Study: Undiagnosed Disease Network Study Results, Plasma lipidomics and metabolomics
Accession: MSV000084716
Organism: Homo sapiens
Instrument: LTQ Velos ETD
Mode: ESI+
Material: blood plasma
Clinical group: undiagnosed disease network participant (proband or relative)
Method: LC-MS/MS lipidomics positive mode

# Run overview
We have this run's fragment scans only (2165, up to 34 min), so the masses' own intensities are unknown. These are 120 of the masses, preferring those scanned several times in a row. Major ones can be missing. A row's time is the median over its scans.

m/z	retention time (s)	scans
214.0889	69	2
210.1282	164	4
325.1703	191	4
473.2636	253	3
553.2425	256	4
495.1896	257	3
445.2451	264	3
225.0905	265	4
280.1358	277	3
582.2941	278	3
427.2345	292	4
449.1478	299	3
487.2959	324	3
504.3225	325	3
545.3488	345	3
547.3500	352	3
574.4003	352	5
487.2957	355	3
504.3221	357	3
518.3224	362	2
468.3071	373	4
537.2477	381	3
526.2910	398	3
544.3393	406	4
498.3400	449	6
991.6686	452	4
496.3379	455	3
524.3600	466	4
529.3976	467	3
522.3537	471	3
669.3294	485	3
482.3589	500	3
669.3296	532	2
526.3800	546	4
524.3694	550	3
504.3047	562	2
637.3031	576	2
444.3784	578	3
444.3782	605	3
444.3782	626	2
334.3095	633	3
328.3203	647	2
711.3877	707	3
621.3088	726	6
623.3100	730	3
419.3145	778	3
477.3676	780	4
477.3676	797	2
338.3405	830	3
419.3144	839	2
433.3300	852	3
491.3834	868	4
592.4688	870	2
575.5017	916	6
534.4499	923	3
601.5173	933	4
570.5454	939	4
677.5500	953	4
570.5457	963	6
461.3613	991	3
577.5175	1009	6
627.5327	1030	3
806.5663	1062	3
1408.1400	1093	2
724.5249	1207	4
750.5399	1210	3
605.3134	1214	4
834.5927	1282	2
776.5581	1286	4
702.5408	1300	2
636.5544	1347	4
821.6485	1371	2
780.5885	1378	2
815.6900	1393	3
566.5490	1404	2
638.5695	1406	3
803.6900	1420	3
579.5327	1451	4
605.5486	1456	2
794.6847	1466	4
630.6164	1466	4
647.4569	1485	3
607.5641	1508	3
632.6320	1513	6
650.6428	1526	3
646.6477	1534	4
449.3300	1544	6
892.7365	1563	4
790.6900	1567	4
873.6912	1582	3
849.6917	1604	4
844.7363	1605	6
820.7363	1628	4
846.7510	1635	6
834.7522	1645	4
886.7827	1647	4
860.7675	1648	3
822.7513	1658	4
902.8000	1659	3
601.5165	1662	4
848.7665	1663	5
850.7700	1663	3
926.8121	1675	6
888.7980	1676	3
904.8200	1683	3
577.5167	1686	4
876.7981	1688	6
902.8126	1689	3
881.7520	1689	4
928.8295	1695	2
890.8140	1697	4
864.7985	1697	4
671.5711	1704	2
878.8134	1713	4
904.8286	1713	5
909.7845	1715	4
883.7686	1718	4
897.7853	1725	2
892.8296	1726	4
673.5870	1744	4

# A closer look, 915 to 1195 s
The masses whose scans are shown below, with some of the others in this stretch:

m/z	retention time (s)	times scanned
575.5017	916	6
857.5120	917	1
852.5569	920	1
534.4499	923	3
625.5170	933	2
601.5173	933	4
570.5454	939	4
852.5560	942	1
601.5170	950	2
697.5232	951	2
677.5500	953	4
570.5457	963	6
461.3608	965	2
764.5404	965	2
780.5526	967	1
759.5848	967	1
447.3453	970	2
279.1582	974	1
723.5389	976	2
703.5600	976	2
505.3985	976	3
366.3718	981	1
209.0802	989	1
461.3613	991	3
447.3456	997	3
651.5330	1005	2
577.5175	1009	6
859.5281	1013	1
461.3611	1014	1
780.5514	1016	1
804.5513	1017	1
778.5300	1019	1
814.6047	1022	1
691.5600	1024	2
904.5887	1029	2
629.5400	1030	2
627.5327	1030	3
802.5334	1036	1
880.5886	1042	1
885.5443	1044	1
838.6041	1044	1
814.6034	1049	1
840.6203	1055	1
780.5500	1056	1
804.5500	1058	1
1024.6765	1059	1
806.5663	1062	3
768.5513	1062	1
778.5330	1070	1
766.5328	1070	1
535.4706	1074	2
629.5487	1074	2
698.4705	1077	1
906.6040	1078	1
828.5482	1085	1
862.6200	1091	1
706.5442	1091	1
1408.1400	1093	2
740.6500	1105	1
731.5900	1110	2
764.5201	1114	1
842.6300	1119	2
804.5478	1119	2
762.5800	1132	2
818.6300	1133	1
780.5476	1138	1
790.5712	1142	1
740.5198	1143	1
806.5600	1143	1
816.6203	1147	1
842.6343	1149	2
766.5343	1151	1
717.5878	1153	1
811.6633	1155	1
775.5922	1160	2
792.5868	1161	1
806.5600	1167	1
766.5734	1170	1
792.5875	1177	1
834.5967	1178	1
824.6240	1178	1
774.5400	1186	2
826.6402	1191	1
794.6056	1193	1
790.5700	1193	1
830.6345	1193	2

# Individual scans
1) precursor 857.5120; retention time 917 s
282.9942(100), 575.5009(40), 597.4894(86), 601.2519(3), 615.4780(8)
Ion formula probably C43H79NaO13P+.

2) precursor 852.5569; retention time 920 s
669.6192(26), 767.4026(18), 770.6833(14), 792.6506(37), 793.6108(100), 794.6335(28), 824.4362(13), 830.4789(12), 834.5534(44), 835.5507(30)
Ion formula probably C43H83NO13P+. This ion alone may not settle the call. Much of the strong signal is not assigned to this ion.

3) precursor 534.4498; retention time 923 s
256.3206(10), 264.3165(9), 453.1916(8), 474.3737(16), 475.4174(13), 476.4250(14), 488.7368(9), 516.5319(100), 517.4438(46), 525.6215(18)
Ion formula probably C33H60NO4+.

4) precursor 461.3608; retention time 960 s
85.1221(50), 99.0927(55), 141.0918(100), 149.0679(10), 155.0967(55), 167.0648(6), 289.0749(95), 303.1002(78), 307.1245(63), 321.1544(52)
Ion formula probably C29H49O4+. This scan alone may not settle the call. Much of the strong signal is not assigned to this ion.

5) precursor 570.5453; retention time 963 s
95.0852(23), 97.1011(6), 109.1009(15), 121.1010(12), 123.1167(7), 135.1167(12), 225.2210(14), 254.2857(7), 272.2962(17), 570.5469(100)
Low-mass fragments fit 135.1167 C10H15+, 123.1167 C9H15+, 121.1010 C9H13+, 109.1009 C8H13+, 97.1011 C7H13+, 95.0852 C7H11+.

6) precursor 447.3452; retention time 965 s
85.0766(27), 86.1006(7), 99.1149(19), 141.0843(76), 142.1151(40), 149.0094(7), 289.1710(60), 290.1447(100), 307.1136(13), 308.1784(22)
Ion formula probably C28H47O4+. This scan alone may not settle the call. Much of the strong signal is not assigned to this ion.

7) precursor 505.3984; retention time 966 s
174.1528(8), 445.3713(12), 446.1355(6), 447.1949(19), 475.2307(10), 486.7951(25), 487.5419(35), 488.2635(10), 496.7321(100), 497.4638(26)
Ion formula probably C30H53N2O4+. This scan alone may not settle the call. Much of the strong signal is not assigned to this ion.

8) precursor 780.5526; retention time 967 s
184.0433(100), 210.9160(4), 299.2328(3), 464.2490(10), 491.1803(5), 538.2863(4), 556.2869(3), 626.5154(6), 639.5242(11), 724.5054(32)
Tentatively the lipid PC 36:5 (C44H79NO8P, [M]+). This scan alone may not settle the call.

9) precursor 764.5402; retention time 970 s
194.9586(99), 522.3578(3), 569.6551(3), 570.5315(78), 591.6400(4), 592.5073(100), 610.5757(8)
Ion formula probably C40H79NO10P+. This scan alone may not settle the call.

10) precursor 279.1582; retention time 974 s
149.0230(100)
Ion C16H23O4+, likely [M+H]+ of C16H22O4; structure open.
Assigned peaks:
149.0230 C8H5O3+ (loss of C8H18O)
Structure candidates for C16H22O4 [M+H]+, most likely first:
0.27 Dibutyl phthalate, CCCCOC(=O)c1ccccc1C(=O)OCCCC
0.07 Diisobutyl phthalate, CC(C)COC(=O)c1ccccc1C(=O)OCC(C)C
0.07 Octyl hydrogen phthalate, CCCCCCCCOC(=O)c1ccccc1C(=O)O
0.59 something else

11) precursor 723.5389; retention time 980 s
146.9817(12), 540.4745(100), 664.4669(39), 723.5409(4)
Tentatively the lipid SM 34:2;O2 (C39H77N2O6P, [M+Na]+).
Assigned peaks:
723.5409 precursor
664.4669 C36H68NNaO6P+ (loss of C3H9N)
146.9817 C2H5NaO4P+

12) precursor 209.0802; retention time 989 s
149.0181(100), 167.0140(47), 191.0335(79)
Ion formula probably C11H13O4+. This scan alone may not settle the call. Much of the strong signal is not assigned to this ion.

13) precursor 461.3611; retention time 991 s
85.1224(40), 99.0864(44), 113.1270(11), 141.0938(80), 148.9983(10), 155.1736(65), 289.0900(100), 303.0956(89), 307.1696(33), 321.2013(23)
Ion formula probably C29H49O4+. This scan alone may not settle the call. Much of the strong signal is not assigned to this ion.

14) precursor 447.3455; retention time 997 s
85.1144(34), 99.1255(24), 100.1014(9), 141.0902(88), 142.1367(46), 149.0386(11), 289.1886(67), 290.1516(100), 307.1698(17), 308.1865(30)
Ion formula probably C28H47O4+. Much of the strong signal is not assigned to this ion.

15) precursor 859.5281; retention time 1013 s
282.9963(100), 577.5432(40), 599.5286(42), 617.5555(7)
Ion C43H81NaO13P+, likely [M+Na]+ of C43H81O13P; structure open. This scan alone may not settle the call.

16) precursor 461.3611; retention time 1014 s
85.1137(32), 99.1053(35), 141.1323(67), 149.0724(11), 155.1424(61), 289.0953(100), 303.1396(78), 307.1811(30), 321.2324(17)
Ion formula probably C29H49O4+. This scan alone may not settle the call. Much of the strong signal is not assigned to this ion.

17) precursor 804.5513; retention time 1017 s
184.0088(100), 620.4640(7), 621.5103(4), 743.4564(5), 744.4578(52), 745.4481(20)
Ion formula probably C46H79NO8P+.

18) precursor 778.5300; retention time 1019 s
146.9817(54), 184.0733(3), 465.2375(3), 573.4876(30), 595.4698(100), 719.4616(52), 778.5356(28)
Ion formula probably C42H78NNaO8P+. Class: Glycerophospholipids.
Assigned peaks:
778.5356 precursor
719.4616 C39H69NaO8P+ (loss of C3H9N)
573.4876 C37H65O4+
146.9817 C2H5NaO4P+

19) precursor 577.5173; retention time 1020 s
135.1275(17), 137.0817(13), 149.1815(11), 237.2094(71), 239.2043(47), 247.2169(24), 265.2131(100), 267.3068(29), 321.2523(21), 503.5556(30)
Ion formula C37H69O4+; adduct and structure open. This scan alone may not settle the call.

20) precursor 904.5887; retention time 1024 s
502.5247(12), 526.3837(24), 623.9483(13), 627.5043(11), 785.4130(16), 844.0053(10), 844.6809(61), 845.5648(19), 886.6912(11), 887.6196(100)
Ion formula probably C47H87NO13P+. This scan alone may not settle the call. Much of the strong signal is not assigned to this ion.

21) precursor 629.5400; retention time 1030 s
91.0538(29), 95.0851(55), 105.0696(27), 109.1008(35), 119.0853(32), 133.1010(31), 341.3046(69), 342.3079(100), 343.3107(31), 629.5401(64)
Ion formula probably C41H71O4+. What was isolated is the M+2 isotope of that ion.

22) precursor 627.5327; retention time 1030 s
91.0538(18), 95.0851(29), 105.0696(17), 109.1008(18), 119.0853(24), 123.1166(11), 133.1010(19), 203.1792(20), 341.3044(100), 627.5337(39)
Ion formula probably C41H71O4+.
Assigned peaks:
627.5337 precursor
341.3044 C21H41O3+
203.1792 C15H23+
133.1010 C10H13+
123.1166 C9H15+
119.0853 C9H11+
109.1008 C8H13+
105.0696 C8H9+
95.0851 C7H11+
91.0538 C7H7+

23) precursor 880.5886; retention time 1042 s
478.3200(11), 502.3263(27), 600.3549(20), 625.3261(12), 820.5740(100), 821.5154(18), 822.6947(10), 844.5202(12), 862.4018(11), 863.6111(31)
Ion formula probably C45H87NO13P+.

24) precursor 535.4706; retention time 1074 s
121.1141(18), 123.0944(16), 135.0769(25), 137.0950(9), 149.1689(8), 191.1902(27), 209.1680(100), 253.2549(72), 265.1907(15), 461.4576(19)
Ion formula C34H63O4+; adduct and structure open. This scan alone may not settle the call.

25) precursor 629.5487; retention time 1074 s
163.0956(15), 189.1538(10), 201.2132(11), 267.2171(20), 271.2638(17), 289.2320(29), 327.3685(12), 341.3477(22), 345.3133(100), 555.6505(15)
Ion formula probably C41H73O4+.

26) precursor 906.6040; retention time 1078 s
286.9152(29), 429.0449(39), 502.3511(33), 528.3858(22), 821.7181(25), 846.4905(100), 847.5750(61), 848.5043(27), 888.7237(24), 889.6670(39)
Ion formula probably C47H89NO13P+. This ion alone may not settle the call.

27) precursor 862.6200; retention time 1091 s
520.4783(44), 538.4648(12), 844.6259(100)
Ion formula probably C46H88NO13+. This scan alone may not settle the call. Much of the strong signal is not assigned to this ion.

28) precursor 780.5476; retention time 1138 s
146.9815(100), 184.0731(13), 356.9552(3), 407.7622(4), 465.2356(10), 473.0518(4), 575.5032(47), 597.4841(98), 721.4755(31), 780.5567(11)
Ion C42H80NNaO8P+, likely [M+Na]+ of C42H80NO8P; structure open.
Assigned peaks:
780.5567 precursor
721.4755 C39H71NaO8P+ (loss of C3H9N)
575.5032 C37H67O4+
465.2356 C23H39NaO6P+
146.9815 C2H5NaO4P+

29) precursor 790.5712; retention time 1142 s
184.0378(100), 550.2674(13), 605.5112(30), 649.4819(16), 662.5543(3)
Ion formula probably C46H81NO7P+.

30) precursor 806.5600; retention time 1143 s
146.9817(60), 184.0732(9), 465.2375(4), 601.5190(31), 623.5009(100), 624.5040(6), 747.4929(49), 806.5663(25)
Ion formula probably C44H82NNaO8P+.
Assigned peaks:
806.5663 precursor
747.4929 C41H73NaO8P+ (loss of C3H9N)
601.5190 C39H69O4+
146.9817 C2H5NaO4P+

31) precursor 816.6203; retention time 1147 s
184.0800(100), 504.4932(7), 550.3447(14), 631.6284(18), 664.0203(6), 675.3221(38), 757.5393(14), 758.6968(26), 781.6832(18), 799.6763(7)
Ion formula probably C44H87N3O8P+. This ion alone may not settle the call.

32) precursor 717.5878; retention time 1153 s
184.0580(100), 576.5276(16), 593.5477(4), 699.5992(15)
Ion formula probably C40H82N2O6P+. This scan alone may not settle the call. Much of the strong signal is not assigned to this ion.

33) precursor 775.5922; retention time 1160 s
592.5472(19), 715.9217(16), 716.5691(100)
Likely the lipid PC 34:2 (C42H80NO8P, [M+NH4]+). This scan alone may not settle the call.

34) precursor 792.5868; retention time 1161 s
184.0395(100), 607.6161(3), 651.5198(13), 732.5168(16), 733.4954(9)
Ion formula probably C46H83NO7P+.
Assigned peaks:
184.0395 C11H6NO2+

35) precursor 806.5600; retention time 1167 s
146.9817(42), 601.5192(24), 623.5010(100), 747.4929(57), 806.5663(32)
Likely the lipid PC 36:3 (C44H82NO8P, [M+Na]+).
Assigned peaks:
806.5663 precursor
747.4929 C41H73NaO8P+ (loss of C3H9N)
601.5192 C39H69O4+
146.9817 C2H5NaO4P+

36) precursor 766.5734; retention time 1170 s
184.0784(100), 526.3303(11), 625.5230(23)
Ion formula probably C44H81NO7P+. This scan alone may not settle the call. Much of the strong signal is not assigned to this ion.

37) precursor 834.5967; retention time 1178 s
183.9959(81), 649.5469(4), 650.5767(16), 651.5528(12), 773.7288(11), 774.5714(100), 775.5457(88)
Ion formula probably C48H85NO8P+. This scan alone may not settle the call.

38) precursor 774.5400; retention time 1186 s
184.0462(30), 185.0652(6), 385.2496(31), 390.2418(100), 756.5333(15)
Ion formula C45H77NO7P+; adduct and structure open. This scan alone may not settle the call.
Assigned peaks:
756.5333 C45H75NO6P+ (loss of H2O)
390.2418 C26H32NO2+
385.2496 C21H38O4P+

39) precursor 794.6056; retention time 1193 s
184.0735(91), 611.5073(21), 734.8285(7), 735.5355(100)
Ion formula C46H85NO7P+; adduct and structure open. This scan alone may not settle the call.

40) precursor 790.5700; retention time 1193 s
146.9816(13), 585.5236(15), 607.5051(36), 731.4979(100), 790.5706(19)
Ion C44H82NNaO7P+, likely [M+Na]+ of C44H82NO7P; structure open. Class: Glycerophospholipids.
Assigned peaks:
790.5706 precursor
731.4979 C41H73NaO7P+ (loss of C3H9N)
585.5236 C39H69O3+
146.9816 C2H5NaO4P+

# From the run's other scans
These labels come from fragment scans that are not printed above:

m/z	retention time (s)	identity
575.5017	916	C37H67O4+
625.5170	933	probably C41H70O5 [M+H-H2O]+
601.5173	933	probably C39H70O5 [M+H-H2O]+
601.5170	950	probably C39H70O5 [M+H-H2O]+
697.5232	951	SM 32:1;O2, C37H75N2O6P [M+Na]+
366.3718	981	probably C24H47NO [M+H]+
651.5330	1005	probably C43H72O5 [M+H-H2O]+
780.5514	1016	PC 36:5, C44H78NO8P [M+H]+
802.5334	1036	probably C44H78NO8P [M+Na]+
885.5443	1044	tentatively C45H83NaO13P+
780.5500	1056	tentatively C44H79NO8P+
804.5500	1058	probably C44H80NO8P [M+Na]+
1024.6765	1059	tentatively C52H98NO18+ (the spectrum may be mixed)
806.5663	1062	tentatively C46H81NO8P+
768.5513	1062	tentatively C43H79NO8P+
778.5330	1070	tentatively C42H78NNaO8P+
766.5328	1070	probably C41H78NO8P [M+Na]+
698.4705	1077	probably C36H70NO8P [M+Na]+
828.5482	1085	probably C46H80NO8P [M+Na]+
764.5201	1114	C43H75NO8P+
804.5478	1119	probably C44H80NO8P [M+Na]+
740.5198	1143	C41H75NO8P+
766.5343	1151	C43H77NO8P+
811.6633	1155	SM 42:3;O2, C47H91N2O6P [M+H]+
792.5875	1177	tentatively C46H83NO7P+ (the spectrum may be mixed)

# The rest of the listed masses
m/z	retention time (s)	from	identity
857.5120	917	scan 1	tentatively C43H79NaO13P+
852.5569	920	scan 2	tentatively C43H83NO13P+ (the spectrum may be mixed)
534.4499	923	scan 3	tentatively C33H60NO4+
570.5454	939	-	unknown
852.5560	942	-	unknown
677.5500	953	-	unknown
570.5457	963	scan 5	unknown
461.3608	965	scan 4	tentatively C29H49O4+ (the spectrum may be mixed)
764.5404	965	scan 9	tentatively C40H79NO10P+
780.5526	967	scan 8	tentatively PC 36:5, C44H79NO8P [M]+
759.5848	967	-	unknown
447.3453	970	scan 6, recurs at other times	tentatively C28H47O4+ (the spectrum may be mixed) (perhaps background, or a peak's tail)
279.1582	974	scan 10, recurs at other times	probably C16H22O4 [M+H]+ (perhaps background, or a peak's tail)
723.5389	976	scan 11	tentatively SM 34:2;O2, C39H77N2O6P [M+Na]+
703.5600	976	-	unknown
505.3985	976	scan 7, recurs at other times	tentatively C30H53N2O4+ (the spectrum may be mixed) (perhaps background, or a peak's tail)
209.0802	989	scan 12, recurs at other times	tentatively C11H13O4+ (the spectrum may be mixed) (perhaps background, or a peak's tail)
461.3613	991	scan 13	tentatively C29H49O4+ (the spectrum may be mixed)
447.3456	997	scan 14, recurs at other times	tentatively C28H47O4+ (the spectrum may be mixed) (perhaps background, or a peak's tail)
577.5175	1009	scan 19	probably C37H69O4+
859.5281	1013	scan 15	probably C43H81O13P [M+Na]+
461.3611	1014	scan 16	tentatively C29H49O4+ (the spectrum may be mixed)
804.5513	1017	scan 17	tentatively C46H79NO8P+
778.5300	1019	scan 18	tentatively C42H78NNaO8P+
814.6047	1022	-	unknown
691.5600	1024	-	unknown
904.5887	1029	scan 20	tentatively C47H87NO13P+ (the spectrum may be mixed)
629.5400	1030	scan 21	perhaps an isotope peak of C41H71O4+
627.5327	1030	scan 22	tentatively C41H71O4+
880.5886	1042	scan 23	tentatively C45H87NO13P+
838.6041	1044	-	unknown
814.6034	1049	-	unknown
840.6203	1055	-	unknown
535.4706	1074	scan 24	probably C34H63O4+
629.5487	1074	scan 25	tentatively C41H73O4+
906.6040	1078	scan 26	tentatively C47H89NO13P+
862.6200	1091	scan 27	tentatively C46H88NO13+ (the spectrum may be mixed)
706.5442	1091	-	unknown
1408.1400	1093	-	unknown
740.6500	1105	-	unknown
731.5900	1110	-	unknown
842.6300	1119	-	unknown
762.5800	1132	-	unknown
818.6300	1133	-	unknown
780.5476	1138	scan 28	probably C42H80NO8P [M+Na]+
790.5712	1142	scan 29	tentatively C46H81NO7P+
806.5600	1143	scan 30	tentatively C44H82NNaO8P+
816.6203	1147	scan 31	tentatively C44H87N3O8P+
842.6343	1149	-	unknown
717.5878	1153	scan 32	tentatively C40H82N2O6P+ (the spectrum may be mixed)
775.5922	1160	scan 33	likely PC 34:2, C42H80NO8P [M+NH4]+
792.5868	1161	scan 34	tentatively C46H83NO7P+
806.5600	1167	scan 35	likely PC 36:3, C44H82NO8P [M+Na]+
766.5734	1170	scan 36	tentatively C44H81NO7P+ (the spectrum may be mixed)
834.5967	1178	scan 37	tentatively C48H85NO8P+
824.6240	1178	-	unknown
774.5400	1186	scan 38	probably C45H77NO7P+
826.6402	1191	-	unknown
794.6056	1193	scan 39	probably C46H85NO7P+
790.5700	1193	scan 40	probably C44H82NO7P [M+Na]+
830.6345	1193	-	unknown